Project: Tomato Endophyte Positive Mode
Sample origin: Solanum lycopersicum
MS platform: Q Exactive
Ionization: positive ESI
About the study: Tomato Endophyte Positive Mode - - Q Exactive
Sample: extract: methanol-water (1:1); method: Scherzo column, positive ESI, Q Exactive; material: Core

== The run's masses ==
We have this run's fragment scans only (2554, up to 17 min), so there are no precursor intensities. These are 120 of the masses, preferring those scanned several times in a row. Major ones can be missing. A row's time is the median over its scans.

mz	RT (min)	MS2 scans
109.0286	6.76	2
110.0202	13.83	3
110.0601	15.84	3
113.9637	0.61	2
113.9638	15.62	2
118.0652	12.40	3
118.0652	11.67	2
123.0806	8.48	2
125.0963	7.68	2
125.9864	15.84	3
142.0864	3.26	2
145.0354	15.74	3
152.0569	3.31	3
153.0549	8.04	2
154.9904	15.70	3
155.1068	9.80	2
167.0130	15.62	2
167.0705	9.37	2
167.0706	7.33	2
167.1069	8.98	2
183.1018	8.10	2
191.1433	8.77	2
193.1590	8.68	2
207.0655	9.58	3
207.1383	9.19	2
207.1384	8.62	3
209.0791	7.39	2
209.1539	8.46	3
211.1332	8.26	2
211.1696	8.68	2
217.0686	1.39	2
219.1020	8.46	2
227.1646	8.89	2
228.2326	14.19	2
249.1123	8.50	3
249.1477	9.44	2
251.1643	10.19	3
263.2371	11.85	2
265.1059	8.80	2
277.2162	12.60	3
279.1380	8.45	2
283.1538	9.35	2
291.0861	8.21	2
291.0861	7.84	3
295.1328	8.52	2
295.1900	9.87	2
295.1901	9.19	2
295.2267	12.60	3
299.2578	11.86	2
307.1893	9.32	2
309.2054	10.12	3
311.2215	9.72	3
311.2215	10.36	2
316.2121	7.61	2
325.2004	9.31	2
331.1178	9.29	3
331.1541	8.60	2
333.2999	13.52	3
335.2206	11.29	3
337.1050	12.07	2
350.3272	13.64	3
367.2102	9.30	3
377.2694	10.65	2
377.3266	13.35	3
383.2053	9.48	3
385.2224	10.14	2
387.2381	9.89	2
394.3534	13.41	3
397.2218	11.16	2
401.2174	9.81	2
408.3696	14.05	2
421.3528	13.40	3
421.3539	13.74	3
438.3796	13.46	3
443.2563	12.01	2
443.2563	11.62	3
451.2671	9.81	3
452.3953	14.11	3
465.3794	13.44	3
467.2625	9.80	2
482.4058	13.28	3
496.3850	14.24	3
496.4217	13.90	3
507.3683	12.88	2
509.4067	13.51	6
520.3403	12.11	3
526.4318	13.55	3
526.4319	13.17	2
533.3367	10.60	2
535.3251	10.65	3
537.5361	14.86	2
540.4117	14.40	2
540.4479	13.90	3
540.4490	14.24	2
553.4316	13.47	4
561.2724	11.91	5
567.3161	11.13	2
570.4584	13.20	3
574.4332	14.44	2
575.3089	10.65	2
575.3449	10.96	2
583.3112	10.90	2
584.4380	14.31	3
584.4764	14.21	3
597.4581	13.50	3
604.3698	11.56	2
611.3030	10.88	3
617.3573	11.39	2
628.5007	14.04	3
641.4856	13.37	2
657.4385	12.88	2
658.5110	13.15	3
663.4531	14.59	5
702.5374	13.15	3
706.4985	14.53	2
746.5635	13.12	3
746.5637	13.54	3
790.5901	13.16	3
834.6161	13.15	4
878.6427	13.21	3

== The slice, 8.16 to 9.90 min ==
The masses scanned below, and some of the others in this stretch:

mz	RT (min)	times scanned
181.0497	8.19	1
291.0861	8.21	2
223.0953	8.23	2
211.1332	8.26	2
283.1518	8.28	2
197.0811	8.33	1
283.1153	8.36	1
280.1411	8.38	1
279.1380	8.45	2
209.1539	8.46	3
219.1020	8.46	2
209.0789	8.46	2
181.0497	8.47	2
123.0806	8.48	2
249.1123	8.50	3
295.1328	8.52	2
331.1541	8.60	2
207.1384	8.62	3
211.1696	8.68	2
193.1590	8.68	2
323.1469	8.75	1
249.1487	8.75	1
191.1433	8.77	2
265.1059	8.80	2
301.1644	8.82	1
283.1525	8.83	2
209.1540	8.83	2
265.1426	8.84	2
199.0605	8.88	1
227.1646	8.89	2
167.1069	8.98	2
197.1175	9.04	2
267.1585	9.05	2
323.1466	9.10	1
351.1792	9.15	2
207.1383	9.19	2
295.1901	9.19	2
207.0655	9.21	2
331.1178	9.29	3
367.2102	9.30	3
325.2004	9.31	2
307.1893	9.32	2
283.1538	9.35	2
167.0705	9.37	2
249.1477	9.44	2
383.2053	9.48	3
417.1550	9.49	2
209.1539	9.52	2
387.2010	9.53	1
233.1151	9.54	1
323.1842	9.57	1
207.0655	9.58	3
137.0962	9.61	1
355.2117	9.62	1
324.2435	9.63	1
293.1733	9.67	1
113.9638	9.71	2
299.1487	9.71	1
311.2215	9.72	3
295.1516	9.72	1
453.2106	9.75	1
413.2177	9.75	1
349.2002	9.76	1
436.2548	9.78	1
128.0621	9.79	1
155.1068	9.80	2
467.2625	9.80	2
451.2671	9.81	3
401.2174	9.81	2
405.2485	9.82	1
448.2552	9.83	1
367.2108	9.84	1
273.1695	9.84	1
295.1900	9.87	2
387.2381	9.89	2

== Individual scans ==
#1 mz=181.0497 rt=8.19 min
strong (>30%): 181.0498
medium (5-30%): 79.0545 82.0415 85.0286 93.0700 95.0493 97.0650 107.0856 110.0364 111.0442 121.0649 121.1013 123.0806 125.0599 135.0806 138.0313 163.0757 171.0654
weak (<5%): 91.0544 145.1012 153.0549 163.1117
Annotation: Tentatively Syringic acid, COc1cc(C(=O)O)cc(OC)c1O (C9H10O5, [M+H-H2O]+). Confidence 0.54.
Structure candidates for C9H10O5 [M+H-H2O]+, most likely first:
  Syringic acid, COc1cc(C(=O)O)cc(OC)c1O 54%
  3-Hydroxy-4,5-dimethoxybenzoic acid, COc1cc(C(=O)O)cc(O)c1OC 5%
  none of these 41%
Peak formulas, by exact mass:
  79.0545 C6H7+ loss of C3H2O4
  85.0286 C4H5O2+ loss of C5H4O2
  91.0544 C7H7+ loss of C2H2O4
  93.0700 C7H9+ loss of C2O4
  95.0493 C6H7O+ loss of C3H2O3
  97.0650 C6H9O+ loss of C3O3
  110.0364 C6H6O2+•
  111.0442 C6H7O2+ loss of C3H2O2
  125.0599 C7H9O2+ loss of C2O2
  138.0313 C7H6O3+•
  153.0549 C8H9O3+ loss of CO
  181.0498 C9H9O4+ (precursor)

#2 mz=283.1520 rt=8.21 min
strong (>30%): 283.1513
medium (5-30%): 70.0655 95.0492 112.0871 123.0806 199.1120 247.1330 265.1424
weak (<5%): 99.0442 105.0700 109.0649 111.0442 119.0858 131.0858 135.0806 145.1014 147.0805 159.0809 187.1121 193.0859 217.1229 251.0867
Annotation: Losses from the precursor: H2O to 265.1424. Low-mass fragments fit 145.1014 C11H13+, 131.0858 C10H11+, 119.0858 C9H11+, 112.0871 C5H10N3+, 105.0700 C8H9+, 99.0442 C5H7O2+, 70.0655 C4H8N+.

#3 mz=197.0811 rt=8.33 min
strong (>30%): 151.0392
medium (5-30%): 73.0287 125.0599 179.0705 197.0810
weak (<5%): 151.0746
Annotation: Tentatively beta-Hydroxypropiovanillone, COc1cc(C(=O)CCO)ccc1O (C10H12O4, [M+H]+). Confidence 0.59. Likely class: Organooxygen compounds.
Structure candidates for C10H12O4 [M+H]+, most likely first:
  beta-Hydroxypropiovanillone, COc1cc(C(=O)CCO)ccc1O 59%
  3-hydroxy-1-(3-hydroxy-4-methoxyphenyl)propan-1-one, COc1ccc(C(=O)CCO)cc1O 3%
  none of these 38%
Peak formulas, by exact mass:
  73.0287 C3H5O2+ loss of C7H8O2
  125.0599 C7H9O2+ loss of C3H4O2
  151.0392 C8H7O3+ loss of C2H6O
  151.0746 C9H11O2+ loss of CH2O2
  179.0705 C10H11O3+ loss of H2O
  197.0810 C10H13O4+ (precursor)

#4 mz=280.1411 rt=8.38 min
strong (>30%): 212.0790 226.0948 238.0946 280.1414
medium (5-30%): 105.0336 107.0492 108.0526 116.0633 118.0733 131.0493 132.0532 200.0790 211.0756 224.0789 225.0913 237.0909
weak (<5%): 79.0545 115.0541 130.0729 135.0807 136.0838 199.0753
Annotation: Ion formula probably C19H19O2+. What was isolated is the M+1 isotope of that ion.

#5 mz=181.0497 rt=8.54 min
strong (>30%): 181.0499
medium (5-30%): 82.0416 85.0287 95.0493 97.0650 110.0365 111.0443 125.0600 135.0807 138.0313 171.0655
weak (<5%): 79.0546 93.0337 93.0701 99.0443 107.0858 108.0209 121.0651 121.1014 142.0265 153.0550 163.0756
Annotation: Tentatively Syringic acid, COc1cc(C(=O)O)cc(OC)c1O (C9H10O5, [M+H-H2O]+). Confidence 0.55.
Structure candidates for C9H10O5 [M+H-H2O]+, most likely first:
  Syringic acid, COc1cc(C(=O)O)cc(OC)c1O 55%
  3-Hydroxy-4,5-dimethoxybenzoic acid, COc1cc(C(=O)O)cc(O)c1OC 5%
  none of these 40%
Peak formulas, by exact mass:
  79.0546 C6H7+ loss of C3H2O4
  85.0287 C4H5O2+ loss of C5H4O2
  93.0337 C6H5O+ loss of C3H4O3
  93.0701 C7H9+ loss of C2O4
  95.0493 C6H7O+ loss of C3H2O3
  97.0650 C6H9O+ loss of C3O3
  99.0443 C5H7O2+ loss of C4H2O2
  108.0209 C6H4O2+•
  110.0365 C6H6O2+•
  111.0443 C6H7O2+ loss of C3H2O2
  125.0600 C7H9O2+ loss of C2O2
  138.0313 C7H6O3+•
  142.0265 C6H6O4+•
  153.0550 C8H9O3+ loss of CO
  181.0499 C9H9O4+ (precursor)

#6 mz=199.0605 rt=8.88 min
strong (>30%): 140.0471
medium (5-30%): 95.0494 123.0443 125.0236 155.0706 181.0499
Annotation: [M+H]+, C9H10O5, COc1cc(C(=O)O)cc(OC)c1O, Syringic acid [level 2]. Class: Benzenoids / Benzene and substituted derivatives.
Peak formulas, by exact mass:
  95.0494 C6H7O+ loss of C3H4O4
  123.0443 C7H7O2+ loss of C2H4O3
  125.0236 C6H5O3+ loss of C3H6O2
  140.0471 C7H8O3+•
  155.0706 C8H11O3+ loss of CO2
  181.0499 C9H9O4+ loss of H2O

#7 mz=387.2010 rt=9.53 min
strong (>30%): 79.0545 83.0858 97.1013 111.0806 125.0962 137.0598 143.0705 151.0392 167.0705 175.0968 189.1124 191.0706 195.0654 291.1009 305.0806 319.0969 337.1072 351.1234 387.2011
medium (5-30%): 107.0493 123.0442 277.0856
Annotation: Low-mass fragments fit 143.0705 C7H11O3+, 125.0962 C8H13O+, 123.0442 C7H7O2+, 111.0806 C7H11O+, 107.0493 C7H7O+, 97.1013 C7H13+, 83.0858 C6H11+, 79.0545 C6H7+.

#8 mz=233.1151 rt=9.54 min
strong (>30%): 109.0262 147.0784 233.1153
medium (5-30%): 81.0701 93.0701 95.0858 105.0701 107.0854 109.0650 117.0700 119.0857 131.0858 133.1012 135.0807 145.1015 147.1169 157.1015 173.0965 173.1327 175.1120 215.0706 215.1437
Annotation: Ion C12H18NaO3+, likely [M+Na]+ of C12H18O3; structure open. Confidence 0.84.
Peak formulas, by exact mass:
  81.0701 C6H9+ loss of C6H9NaO3
  93.0701 C7H9+ loss of C5H9NaO3
  95.0858 C7H11+ loss of C5H7NaO3
  105.0701 C8H9+ loss of C4H9NaO3
  107.0854 C8H11+ loss of C4H7NaO3
  109.0262 C4H6NaO2+ loss of C8H12O
  109.0650 C7H9O+ loss of C5H9NaO2
  117.0700 C9H9+
  119.0857 C9H11+ loss of C3H7NaO3
  131.0858 C10H11+
  133.1012 C10H13+ loss of C2H5NaO3
  135.0807 C9H11O+ loss of C3H7NaO2
  145.1015 C11H13+
  147.0784 C8H12NaO+ loss of C4H6O2
  147.1169 C11H15+ loss of CH3NaO3
  157.1015 C12H13+
  173.0965 C12H13O+
  175.1120 C12H15O+
  233.1153 C12H18NaO3+ (precursor)

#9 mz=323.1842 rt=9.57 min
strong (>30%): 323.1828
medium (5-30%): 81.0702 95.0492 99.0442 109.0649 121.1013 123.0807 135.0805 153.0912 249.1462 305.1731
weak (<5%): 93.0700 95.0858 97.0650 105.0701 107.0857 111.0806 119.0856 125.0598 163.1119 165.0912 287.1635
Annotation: Losses from the precursor: H2O to 305.1731, 2 H2O to 287.1635. Low-mass fragments fit 163.1119 C11H15O+, 135.0805 C9H11O+, 125.0598 C7H9O2+, 123.0807 C8H11O+, 121.1013 C9H13+, 119.0856 C9H11+, 111.0806 C7H11O+, 109.0649 C7H9O+, 107.0857 C8H11+, 105.0701 C8H9+, 99.0442 C5H7O2+, 97.0650 C6H9O+, 95.0858 C7H11+, 95.0492 C6H7O+, 93.0700 C7H9+, 81.0702 C6H9+. Tentative formulas, best first: C16H28NaO5+ 0.19.

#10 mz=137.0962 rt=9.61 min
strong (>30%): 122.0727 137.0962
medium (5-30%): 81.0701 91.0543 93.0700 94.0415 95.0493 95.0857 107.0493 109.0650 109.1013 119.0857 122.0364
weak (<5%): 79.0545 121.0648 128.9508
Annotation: Ion C9H13O+, likely [M+H]+ of C9H12O; structure open. Confidence 0.90.
Structure candidates for C9H12O [M+H]+, most likely first:
  2,4,4-trimethylcyclohexa-2,5-dien-1-one, CC1=CC(C)(C)C=CC1=O 11%
  2,3,6-Trimethylphenol, Cc1ccc(C)c(O)c1C 11%
  2,3,5-trimethylphenol, Cc1cc(C)c(C)c(O)c1 9%
  2,3,4-trimethylcyclohexa-2,5-dien-1-one, CC1=C(C)C(C)C=CC1=O 6%
  3,4,5-trimethylphenol, Cc1cc(O)cc(C)c1C 6%
  none of these 57%
Peak formulas, by exact mass:
  79.0545 C6H7+ loss of C3H6O
  81.0701 C6H9+ loss of C3H4O
  91.0543 C7H7+ loss of C2H6O
  93.0700 C7H9+ loss of C2H4O
  94.0415 C6H6O+•
  95.0493 C6H7O+ loss of C3H6
  95.0857 C7H11+ loss of C2H2O
  107.0493 C7H7O+ loss of C2H6
  109.0650 C7H9O+ loss of C2H4
  109.1013 C8H13+ loss of CO
  119.0857 C9H11+ loss of H2O
  121.0648 C8H9O+ loss of CH4
  122.0727 C8H10O+•
  137.0962 C9H13O+ (precursor)

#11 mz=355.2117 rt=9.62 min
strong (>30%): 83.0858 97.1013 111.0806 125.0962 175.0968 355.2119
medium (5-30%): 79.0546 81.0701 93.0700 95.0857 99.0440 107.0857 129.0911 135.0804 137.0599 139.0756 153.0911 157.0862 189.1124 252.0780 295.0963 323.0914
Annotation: Ion formula probably C19H31O6+. Confidence 0.88.
Peak formulas, by exact mass:
  79.0546 C6H7+
  81.0701 C6H9+
  83.0858 C6H11+
  93.0700 C7H9+
  95.0857 C7H11+
  97.1013 C7H13+
  99.0440 C5H7O2+
  107.0857 C8H11+
  111.0806 C7H11O+
  125.0962 C8H13O+
  129.0911 C7H13O2+
  135.0804 C9H11O+
  137.0599 C8H9O2+
  139.0756 C8H11O2+
  153.0911 C9H13O2+
  157.0862 C8H13O3+ loss of C11H18O3
  175.0968 C8H15O4+ loss of C11H16O2
  189.1124 C9H17O4+ loss of C10H14O2
  355.2119 C19H31O6+ (precursor)

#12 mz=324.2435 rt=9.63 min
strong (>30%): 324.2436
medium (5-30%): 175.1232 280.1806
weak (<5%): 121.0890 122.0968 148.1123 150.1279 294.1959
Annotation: Likely 4-[4-(diethylamino)benzenecarboximidoyl]-N,N-diethylaniline, CCN(CC)c1ccc(C(=N)c2ccc(N(CC)CC)cc2)cc1 (C21H29N3, [M+H]+). Confidence 0.72. Likely class: Benzene and substituted derivatives.
Structure candidates for C21H29N3 [M+H]+, most likely first:
  4-[4-(diethylamino)benzenecarboximidoyl]-N,N-diethylaniline, CCN(CC)c1ccc(C(=N)c2ccc(N(CC)CC)cc2)cc1 72%
  4-[[4-(diethylamino)phenyl]iminomethyl]-N,N-diethylaniline, CCN(CC)c1ccc(C=Nc2ccc(N(CC)CC)cc2)cc1 3%
  none of these 25%
Peak formulas, by exact mass:
  122.0968 C8H12N+
  148.1123 C10H14N+ (*c1ccc(N(CC)CC)cc1)
  150.1279 C10H16N+ (*c1ccc(N(CC)CC)cc1)
  175.1232 C11H15N2+ (*C(=N)c1ccc(N(CC)CC)cc1)
  280.1806 C18H22N3+ loss of C3H8
  324.2436 C21H30N3+ (precursor)

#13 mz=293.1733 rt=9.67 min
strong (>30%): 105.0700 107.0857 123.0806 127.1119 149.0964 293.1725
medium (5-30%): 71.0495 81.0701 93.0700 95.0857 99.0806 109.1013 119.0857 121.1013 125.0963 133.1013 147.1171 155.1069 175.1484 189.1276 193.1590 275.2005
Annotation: Low-mass fragments fit 155.1069 C9H15O2+, 149.0964 C10H13O+, 147.1171 C11H15+, 133.1013 C10H13+, 127.1119 C8H15O+, 125.0963 C8H13O+, 123.0806 C8H11O+, 121.1013 C9H13+, 119.0857 C9H11+, 109.1013 C8H13+, 107.0857 C8H11+, 105.0700 C8H9+, 99.0806 C6H11O+, 95.0857 C7H11+, 93.0700 C7H9+, 81.0701 C6H9+, 71.0495 C4H7O+.

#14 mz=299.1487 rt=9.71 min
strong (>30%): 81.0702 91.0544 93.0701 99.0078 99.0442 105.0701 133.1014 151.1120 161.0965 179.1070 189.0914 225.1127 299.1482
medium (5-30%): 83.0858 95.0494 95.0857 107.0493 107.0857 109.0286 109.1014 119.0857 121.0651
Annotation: Ion C15H23O6+, likely [M+H]+ of C15H22O6; structure open. Confidence 0.79.
Peak formulas, by exact mass:
  81.0702 C6H9+
  83.0858 C6H11+
  91.0544 C7H7+
  93.0701 C7H9+
  95.0494 C6H7O+
  95.0857 C7H11+
  99.0078 C4H3O3+
  99.0442 C5H7O2+
  105.0701 C8H9+ loss of C7H14O6
  107.0493 C7H7O+ loss of C8H16O5
  107.0857 C8H11+ loss of C7H12O6
  109.0286 C6H5O2+ loss of C9H18O4
  109.1014 C8H13+ loss of C7H10O6
  119.0857 C9H11+ loss of C6H12O6
  121.0651 C8H9O+ loss of C7H14O5
  133.1014 C10H13+ loss of C5H10O6
  151.1120 C10H15O+ loss of C5H8O5
  161.0965 C11H13O+ loss of C4H10O5
  179.1070 C11H15O2+ loss of C4H8O4
  189.0914 C12H13O2+
  225.1127 C12H17O4+ loss of C3H6O2
  299.1482 C15H23O6+ (precursor)

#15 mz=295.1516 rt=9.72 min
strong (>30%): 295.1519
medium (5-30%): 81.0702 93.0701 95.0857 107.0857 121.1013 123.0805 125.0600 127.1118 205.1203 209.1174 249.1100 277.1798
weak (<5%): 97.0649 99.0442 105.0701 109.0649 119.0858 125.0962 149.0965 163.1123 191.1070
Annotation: Ion formula probably C14H24NaO5+. This scan alone may not settle the call. Confidence 0.72.
Peak formulas, by exact mass:
  81.0702 C6H9+
  93.0701 C7H9+
  95.0857 C7H11+
  97.0649 C6H9O+ loss of C8H15NaO4
  99.0442 C5H7O2+ loss of C9H17NaO3
  105.0701 C8H9+
  107.0857 C8H11+ loss of C6H13NaO5
  109.0649 C7H9O+ loss of C7H15NaO4
  119.0858 C9H11+
  121.1013 C9H13+ loss of C5H11NaO5
  123.0805 C8H11O+ loss of C6H13NaO4
  125.0600 C7H9O2+ loss of C7H15NaO3
  125.0962 C8H13O+ loss of C6H11NaO4
  127.1118 C8H15O+ loss of C6H9NaO4
  149.0965 C10H13O+
  163.1123 C11H15O+
  191.1070 C12H15O2+
  205.1203 C11H18NaO2+ loss of C3H6O3
  209.1174 C12H17O3+
  249.1100 C12H18NaO4+ loss of C2H6O
  295.1519 C14H24NaO5+ (precursor)

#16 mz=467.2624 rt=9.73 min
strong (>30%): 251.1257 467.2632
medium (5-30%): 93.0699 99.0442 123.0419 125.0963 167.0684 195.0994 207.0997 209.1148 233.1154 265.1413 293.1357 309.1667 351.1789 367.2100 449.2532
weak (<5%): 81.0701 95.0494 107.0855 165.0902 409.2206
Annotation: Ion formula probably C23H40NaO8+. This scan alone may not settle the call. Confidence 0.72.
Peak formulas, by exact mass:
  81.0701 C6H9+
  93.0699 C7H9+
  95.0494 C6H7O+
  99.0442 C5H7O2+
  107.0855 C8H11+
  123.0419 C5H8NaO2+
  125.0963 C8H13O+
  167.0684 C7H12NaO3+
  195.0994 C9H16NaO3+
  207.0997 C10H16NaO3+
  209.1148 C10H18NaO3+
  233.1154 C12H18NaO3+
  251.1257 C12H20NaO4+
  265.1413 C13H22NaO4+
  293.1357 C14H22NaO5+ loss of C9H18O3
  309.1667 C15H26NaO5+ loss of C8H14O3
  351.1789 C17H28NaO6+ loss of C6H12O2
  367.2100 C18H32NaO6+ loss of C5H8O2
  409.2206 C20H34NaO7+ loss of C3H6O
  449.2532 C23H38NaO7+ loss of H2O
  467.2632 C23H40NaO8+ (precursor)

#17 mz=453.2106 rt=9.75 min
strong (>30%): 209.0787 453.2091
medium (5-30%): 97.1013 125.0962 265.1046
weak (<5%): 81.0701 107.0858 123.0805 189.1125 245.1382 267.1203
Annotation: Ion C21H34NaO9+, likely [M+Na]+ of C21H34O9; structure open. Confidence 0.89.
Peak formulas, by exact mass:
  81.0701 C6H9+
  97.1013 C7H13+
  107.0858 C8H11+
  123.0805 C8H11O+
  125.0962 C8H13O+
  189.1125 C9H17O4+
  209.0787 C9H14NaO4+
  245.1382 C12H21O5+
  265.1046 C12H18NaO5+ loss of C9H16O4
  267.1203 C12H20NaO5+ loss of C9H14O4
  453.2091 C21H34NaO9+ (precursor)

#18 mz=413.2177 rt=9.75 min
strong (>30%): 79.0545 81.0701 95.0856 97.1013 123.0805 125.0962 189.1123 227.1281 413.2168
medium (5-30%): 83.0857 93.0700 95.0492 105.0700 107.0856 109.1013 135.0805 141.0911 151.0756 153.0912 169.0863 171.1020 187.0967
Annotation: Ion formula probably C21H33O8+. This scan alone may not settle the call. Confidence 0.80.
Peak formulas, by exact mass:
  79.0545 C6H7+
  81.0701 C6H9+
  83.0857 C6H11+
  93.0700 C7H9+
  95.0492 C6H7O+
  95.0856 C7H11+
  97.1013 C7H13+
  105.0700 C8H9+
  107.0856 C8H11+
  109.1013 C8H13+
  123.0805 C8H11O+
  125.0962 C8H13O+
  135.0805 C9H11O+
  141.0911 C8H13O2+
  151.0756 C9H11O2+
  153.0912 C9H13O2+
  169.0863 C9H13O3+
  171.1020 C9H15O3+
  187.0967 C9H15O4+
  189.1123 C9H17O4+
  227.1281 C12H19O4+ loss of C9H14O4
  413.2168 C21H33O8+ (precursor)

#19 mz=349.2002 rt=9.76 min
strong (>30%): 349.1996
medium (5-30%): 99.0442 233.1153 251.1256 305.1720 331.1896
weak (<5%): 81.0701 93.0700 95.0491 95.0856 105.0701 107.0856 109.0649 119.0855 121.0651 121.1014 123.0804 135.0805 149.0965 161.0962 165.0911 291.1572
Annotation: Ion formula probably C18H30NaO5+. This scan alone may not settle the call. Confidence 0.60.
Peak formulas, by exact mass:
  81.0701 C6H9+
  93.0700 C7H9+
  95.0491 C6H7O+
  95.0856 C7H11+
  99.0442 C5H7O2+
  105.0701 C8H9+
  107.0856 C8H11+
  109.0649 C7H9O+
  119.0855 C9H11+
  121.0651 C8H9O+
  121.1014 C9H13+
  123.0804 C8H11O+
  135.0805 C9H11O+
  149.0965 C10H13O+
  161.0962 C11H13O+
  165.0911 C10H13O2+ loss of C8H17NaO3
  233.1153 C12H18NaO3+ loss of C6H12O2
  251.1256 C12H20NaO4+ loss of C6H10O
  291.1572 C15H24NaO4+ loss of C3H6O
  305.1720 C16H26NaO4+ loss of C2H4O
  331.1896 C18H28NaO4+ loss of H2O
  349.1996 C18H30NaO5+ (precursor)

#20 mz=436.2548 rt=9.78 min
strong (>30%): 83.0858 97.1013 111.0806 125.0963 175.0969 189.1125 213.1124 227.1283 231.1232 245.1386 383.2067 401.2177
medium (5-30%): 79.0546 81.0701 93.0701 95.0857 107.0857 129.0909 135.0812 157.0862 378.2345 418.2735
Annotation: Ion formula probably C20H38NO9+.
Peak formulas, by exact mass:
  79.0546 C6H7+
  81.0701 C6H9+
  83.0858 C6H11+
  93.0701 C7H9+
  95.0857 C7H11+
  97.1013 C7H13+
  107.0857 C8H11+
  111.0806 C7H11O+
  125.0963 C8H13O+
  129.0909 C7H13O2+
  135.0812 C9H11O+
  157.0862 C8H13O3+
  175.0969 C8H15O4+
  189.1125 C9H17O4+
  213.1124 C11H17O4+
  227.1283 C12H19O4+
  231.1232 C11H19O5+
  245.1386 C12H21O5+ loss of C8H17NO4
  383.2067 C20H31O7+ loss of 2 H2O + NH3
  401.2177 C20H33O8+ loss of H2O + NH3

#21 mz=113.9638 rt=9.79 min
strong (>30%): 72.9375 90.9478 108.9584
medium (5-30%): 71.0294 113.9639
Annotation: Reads as iron adduct ion (FeC2H4NO+). Confidence 0.97.

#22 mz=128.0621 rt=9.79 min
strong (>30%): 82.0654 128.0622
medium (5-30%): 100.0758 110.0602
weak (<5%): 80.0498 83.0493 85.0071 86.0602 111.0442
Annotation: Unassigned.

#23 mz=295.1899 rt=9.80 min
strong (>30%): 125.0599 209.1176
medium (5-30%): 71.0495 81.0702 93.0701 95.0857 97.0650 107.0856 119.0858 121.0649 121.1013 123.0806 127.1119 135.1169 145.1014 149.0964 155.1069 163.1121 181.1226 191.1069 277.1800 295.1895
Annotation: Ion C17H27O4+, likely [M+H]+ of C17H26O4; structure open. Confidence 0.87.
Peak formulas, by exact mass:
  71.0495 C4H7O+
  81.0702 C6H9+
  93.0701 C7H9+
  95.0857 C7H11+
  97.0650 C6H9O+ loss of C11H18O3
  107.0856 C8H11+ loss of C9H16O4
  119.0858 C9H11+ loss of C8H16O4
  121.0649 C8H9O+ loss of C9H18O3
  121.1013 C9H13+ loss of C8H14O4
  123.0806 C8H11O+ loss of C9H16O3
  125.0599 C7H9O2+ loss of C10H18O2
  127.1119 C8H15O+ loss of C9H12O3
  135.1169 C10H15+ loss of C7H12O4
  145.1014 C11H13+ loss of C6H14O4
  149.0964 C10H13O+ loss of C7H14O3
  155.1069 C9H15O2+ loss of C8H12O2
  163.1121 C11H15O+ loss of C6H12O3
  181.1226 C11H17O2+ loss of C6H10O2
  191.1069 C12H15O2+ loss of C5H12O2
  209.1176 C12H17O3+ loss of C5H10O
  277.1800 C17H25O3+ loss of H2O
  295.1895 C17H27O4+ (precursor)

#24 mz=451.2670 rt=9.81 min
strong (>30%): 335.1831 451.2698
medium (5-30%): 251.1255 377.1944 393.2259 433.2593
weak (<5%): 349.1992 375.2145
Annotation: Ion formula probably C23H40NaO7+. The call may need more than this one scan. Confidence 0.64.
Peak formulas, by exact mass:
  251.1255 C12H20NaO4+
  335.1831 C17H28NaO5+ loss of C6H12O2
  349.1992 C18H30NaO5+ loss of C5H10O2
  375.2145 C20H32NaO5+ loss of C3H8O2
  377.1944 C19H30NaO6+ loss of C4H10O
  393.2259 C20H34NaO6+ loss of C3H6O
  451.2698 C23H40NaO7+ (precursor)

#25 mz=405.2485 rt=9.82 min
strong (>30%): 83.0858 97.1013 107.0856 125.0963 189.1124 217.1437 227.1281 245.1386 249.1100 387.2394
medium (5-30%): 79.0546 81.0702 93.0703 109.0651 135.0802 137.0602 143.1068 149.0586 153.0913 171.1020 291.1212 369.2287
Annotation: Ion formula probably C20H37O8+.
Peak formulas, by exact mass:
  79.0546 C6H7+
  81.0702 C6H9+
  83.0858 C6H11+
  93.0703 C7H9+
  97.1013 C7H13+
  107.0856 C8H11+
  109.0651 C7H9O+
  125.0963 C8H13O+
  135.0802 C9H11O+
  137.0602 C8H9O2+
  143.1068 C8H15O2+
  153.0913 C9H13O2+
  171.1020 C9H15O3+
  189.1124 C9H17O4+
  217.1437 C11H21O4+ loss of C9H16O4
  227.1281 C12H19O4+ loss of C8H18O4
  245.1386 C12H21O5+ loss of C8H16O3
  369.2287 C20H33O6+ loss of 2 H2O
  387.2394 C20H35O7+ loss of H2O

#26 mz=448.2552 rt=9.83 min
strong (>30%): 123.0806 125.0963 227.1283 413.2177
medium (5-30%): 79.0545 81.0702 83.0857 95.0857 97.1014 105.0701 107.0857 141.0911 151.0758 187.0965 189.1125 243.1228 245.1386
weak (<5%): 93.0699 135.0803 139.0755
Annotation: Appears at about the same time as scan 17, and the two masses fit one molecule, C21H34O9, as [M+Na]+ there and [M+NH4]+ here. That would make the ion C21H38NO9+.
Peak formulas, by exact mass:
  79.0545 C6H7+
  81.0702 C6H9+
  83.0857 C6H11+
  93.0699 C7H9+
  95.0857 C7H11+
  97.1014 C7H13+
  105.0701 C8H9+
  107.0857 C8H11+
  123.0806 C8H11O+
  125.0963 C8H13O+
  135.0803 C9H11O+
  139.0755 C8H11O2+
  141.0911 C8H13O2+
  151.0758 C9H11O2+
  187.0965 C9H15O4+
  189.1125 C9H17O4+
  227.1283 C12H19O4+
  243.1228 C12H19O5+
  245.1386 C12H21O5+
  413.2177 C21H33O8+ loss of H2O + NH3

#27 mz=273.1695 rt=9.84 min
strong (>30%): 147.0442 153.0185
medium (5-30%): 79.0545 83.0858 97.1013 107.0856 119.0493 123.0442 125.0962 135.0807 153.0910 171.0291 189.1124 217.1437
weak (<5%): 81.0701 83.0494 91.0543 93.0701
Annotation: Ion C14H25O5+, likely [M+H]+ of C14H24O5; structure open. This scan alone may not settle the call. Confidence 0.74.
Peak formulas, by exact mass:
  79.0545 C6H7+ loss of C8H18O5
  81.0701 C6H9+ loss of C8H16O5
  83.0494 C5H7O+ loss of C9H18O4
  83.0858 C6H11+ loss of C8H14O5
  91.0543 C7H7+
  93.0701 C7H9+ loss of C7H16O5
  97.1013 C7H13+ loss of C7H12O5
  107.0856 C8H11+ loss of C6H14O5
  119.0493 C8H7O+
  123.0442 C7H7O2+
  125.0962 C8H13O+ loss of C6H12O4
  135.0807 C9H11O+
  147.0442 C9H7O2+
  153.0910 C9H13O2+ loss of C5H12O3
  189.1124 C9H17O4+ loss of C5H8O
  217.1437 C11H21O4+ loss of C3H4O

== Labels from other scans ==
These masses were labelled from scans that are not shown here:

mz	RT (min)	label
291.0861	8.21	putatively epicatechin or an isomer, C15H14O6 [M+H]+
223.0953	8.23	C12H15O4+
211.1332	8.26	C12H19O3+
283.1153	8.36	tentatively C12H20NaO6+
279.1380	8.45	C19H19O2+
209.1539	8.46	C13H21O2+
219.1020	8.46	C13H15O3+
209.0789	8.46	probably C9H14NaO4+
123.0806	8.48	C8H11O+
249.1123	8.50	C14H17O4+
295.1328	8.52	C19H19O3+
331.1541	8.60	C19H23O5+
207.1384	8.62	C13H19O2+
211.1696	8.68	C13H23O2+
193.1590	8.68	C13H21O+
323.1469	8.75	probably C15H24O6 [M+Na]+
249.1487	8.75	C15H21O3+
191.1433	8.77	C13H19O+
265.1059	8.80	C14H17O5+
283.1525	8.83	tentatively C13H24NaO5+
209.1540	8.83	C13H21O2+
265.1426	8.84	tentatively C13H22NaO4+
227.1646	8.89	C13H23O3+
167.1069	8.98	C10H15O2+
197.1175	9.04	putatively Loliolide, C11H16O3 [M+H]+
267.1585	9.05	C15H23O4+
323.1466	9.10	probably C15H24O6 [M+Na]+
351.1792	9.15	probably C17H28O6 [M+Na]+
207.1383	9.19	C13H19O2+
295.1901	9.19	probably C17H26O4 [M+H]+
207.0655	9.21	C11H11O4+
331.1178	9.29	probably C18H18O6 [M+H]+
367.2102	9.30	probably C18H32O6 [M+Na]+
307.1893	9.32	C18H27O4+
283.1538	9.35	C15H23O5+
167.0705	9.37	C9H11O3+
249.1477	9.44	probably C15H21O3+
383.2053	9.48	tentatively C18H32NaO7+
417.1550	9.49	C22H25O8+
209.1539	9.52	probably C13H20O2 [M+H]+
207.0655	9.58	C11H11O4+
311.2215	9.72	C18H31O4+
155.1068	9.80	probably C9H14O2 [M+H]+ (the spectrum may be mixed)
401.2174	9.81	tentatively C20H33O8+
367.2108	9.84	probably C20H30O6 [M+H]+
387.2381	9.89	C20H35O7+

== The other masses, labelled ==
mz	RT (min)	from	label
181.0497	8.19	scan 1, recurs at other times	tentatively Syringic acid, C9H10O5 [M+H-H2O]+ (perhaps background, or a peak's tail)
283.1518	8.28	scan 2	unknown
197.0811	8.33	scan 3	tentatively beta-Hydroxypropiovanillone, C10H12O4 [M+H]+
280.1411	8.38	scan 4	perhaps an isotope peak of C19H19O2+
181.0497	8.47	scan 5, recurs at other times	tentatively Syringic acid, C9H10O5 [M+H-H2O]+ (perhaps background, or a peak's tail)
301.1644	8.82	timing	probably [M+H]+ of the molecule that gives 323.1469 (C15H24O6)
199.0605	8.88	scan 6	putatively Syringic acid, C9H10O5 [M+H]+
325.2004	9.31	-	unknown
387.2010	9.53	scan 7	unknown
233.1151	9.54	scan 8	probably C12H18O3 [M+Na]+
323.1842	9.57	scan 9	unknown
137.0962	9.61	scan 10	probably C9H12O [M+H]+
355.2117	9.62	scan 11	tentatively C19H31O6+
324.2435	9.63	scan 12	likely 4-[4-(diethylamino)benzenecarboximidoyl]-N,N-diethylaniline, C21H29N3 [M+H]+, usually a lab contaminant
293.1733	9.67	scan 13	unknown
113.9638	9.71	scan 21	probably an iron adduct ion
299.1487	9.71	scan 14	probably C15H22O6 [M+H]+
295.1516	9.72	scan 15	tentatively C14H24NaO5+
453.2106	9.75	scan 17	probably C21H34O9 [M+Na]+
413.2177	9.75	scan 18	tentatively C21H33O8+
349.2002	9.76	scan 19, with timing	tentatively C18H30NaO5+, though it may just be [M+H-H2O]+ of the molecule that gives 367.2108 (C20H30O6)
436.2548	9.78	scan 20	tentatively C20H38NO9+
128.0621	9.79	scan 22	unknown
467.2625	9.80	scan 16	tentatively C23H40NaO8+
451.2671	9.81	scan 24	tentatively C23H40NaO7+
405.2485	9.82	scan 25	tentatively C20H37O8+
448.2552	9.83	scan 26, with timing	probably [M+NH4]+ of the molecule that gives 453.2106 (C21H34O9)
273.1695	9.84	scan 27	probably C14H24O5 [M+H]+
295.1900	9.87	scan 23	probably C17H26O4 [M+H]+

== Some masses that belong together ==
- At 8.75 min, 2 masses probably come from one molecule, C15H24O6: 323.1469 [M+Na]+ and 301.1644 [M+H]+.
- At 9.75 min, 2 masses probably come from one molecule, C21H34O9: 453.2106 [M+Na]+ and 448.2552 [M+NH4]+.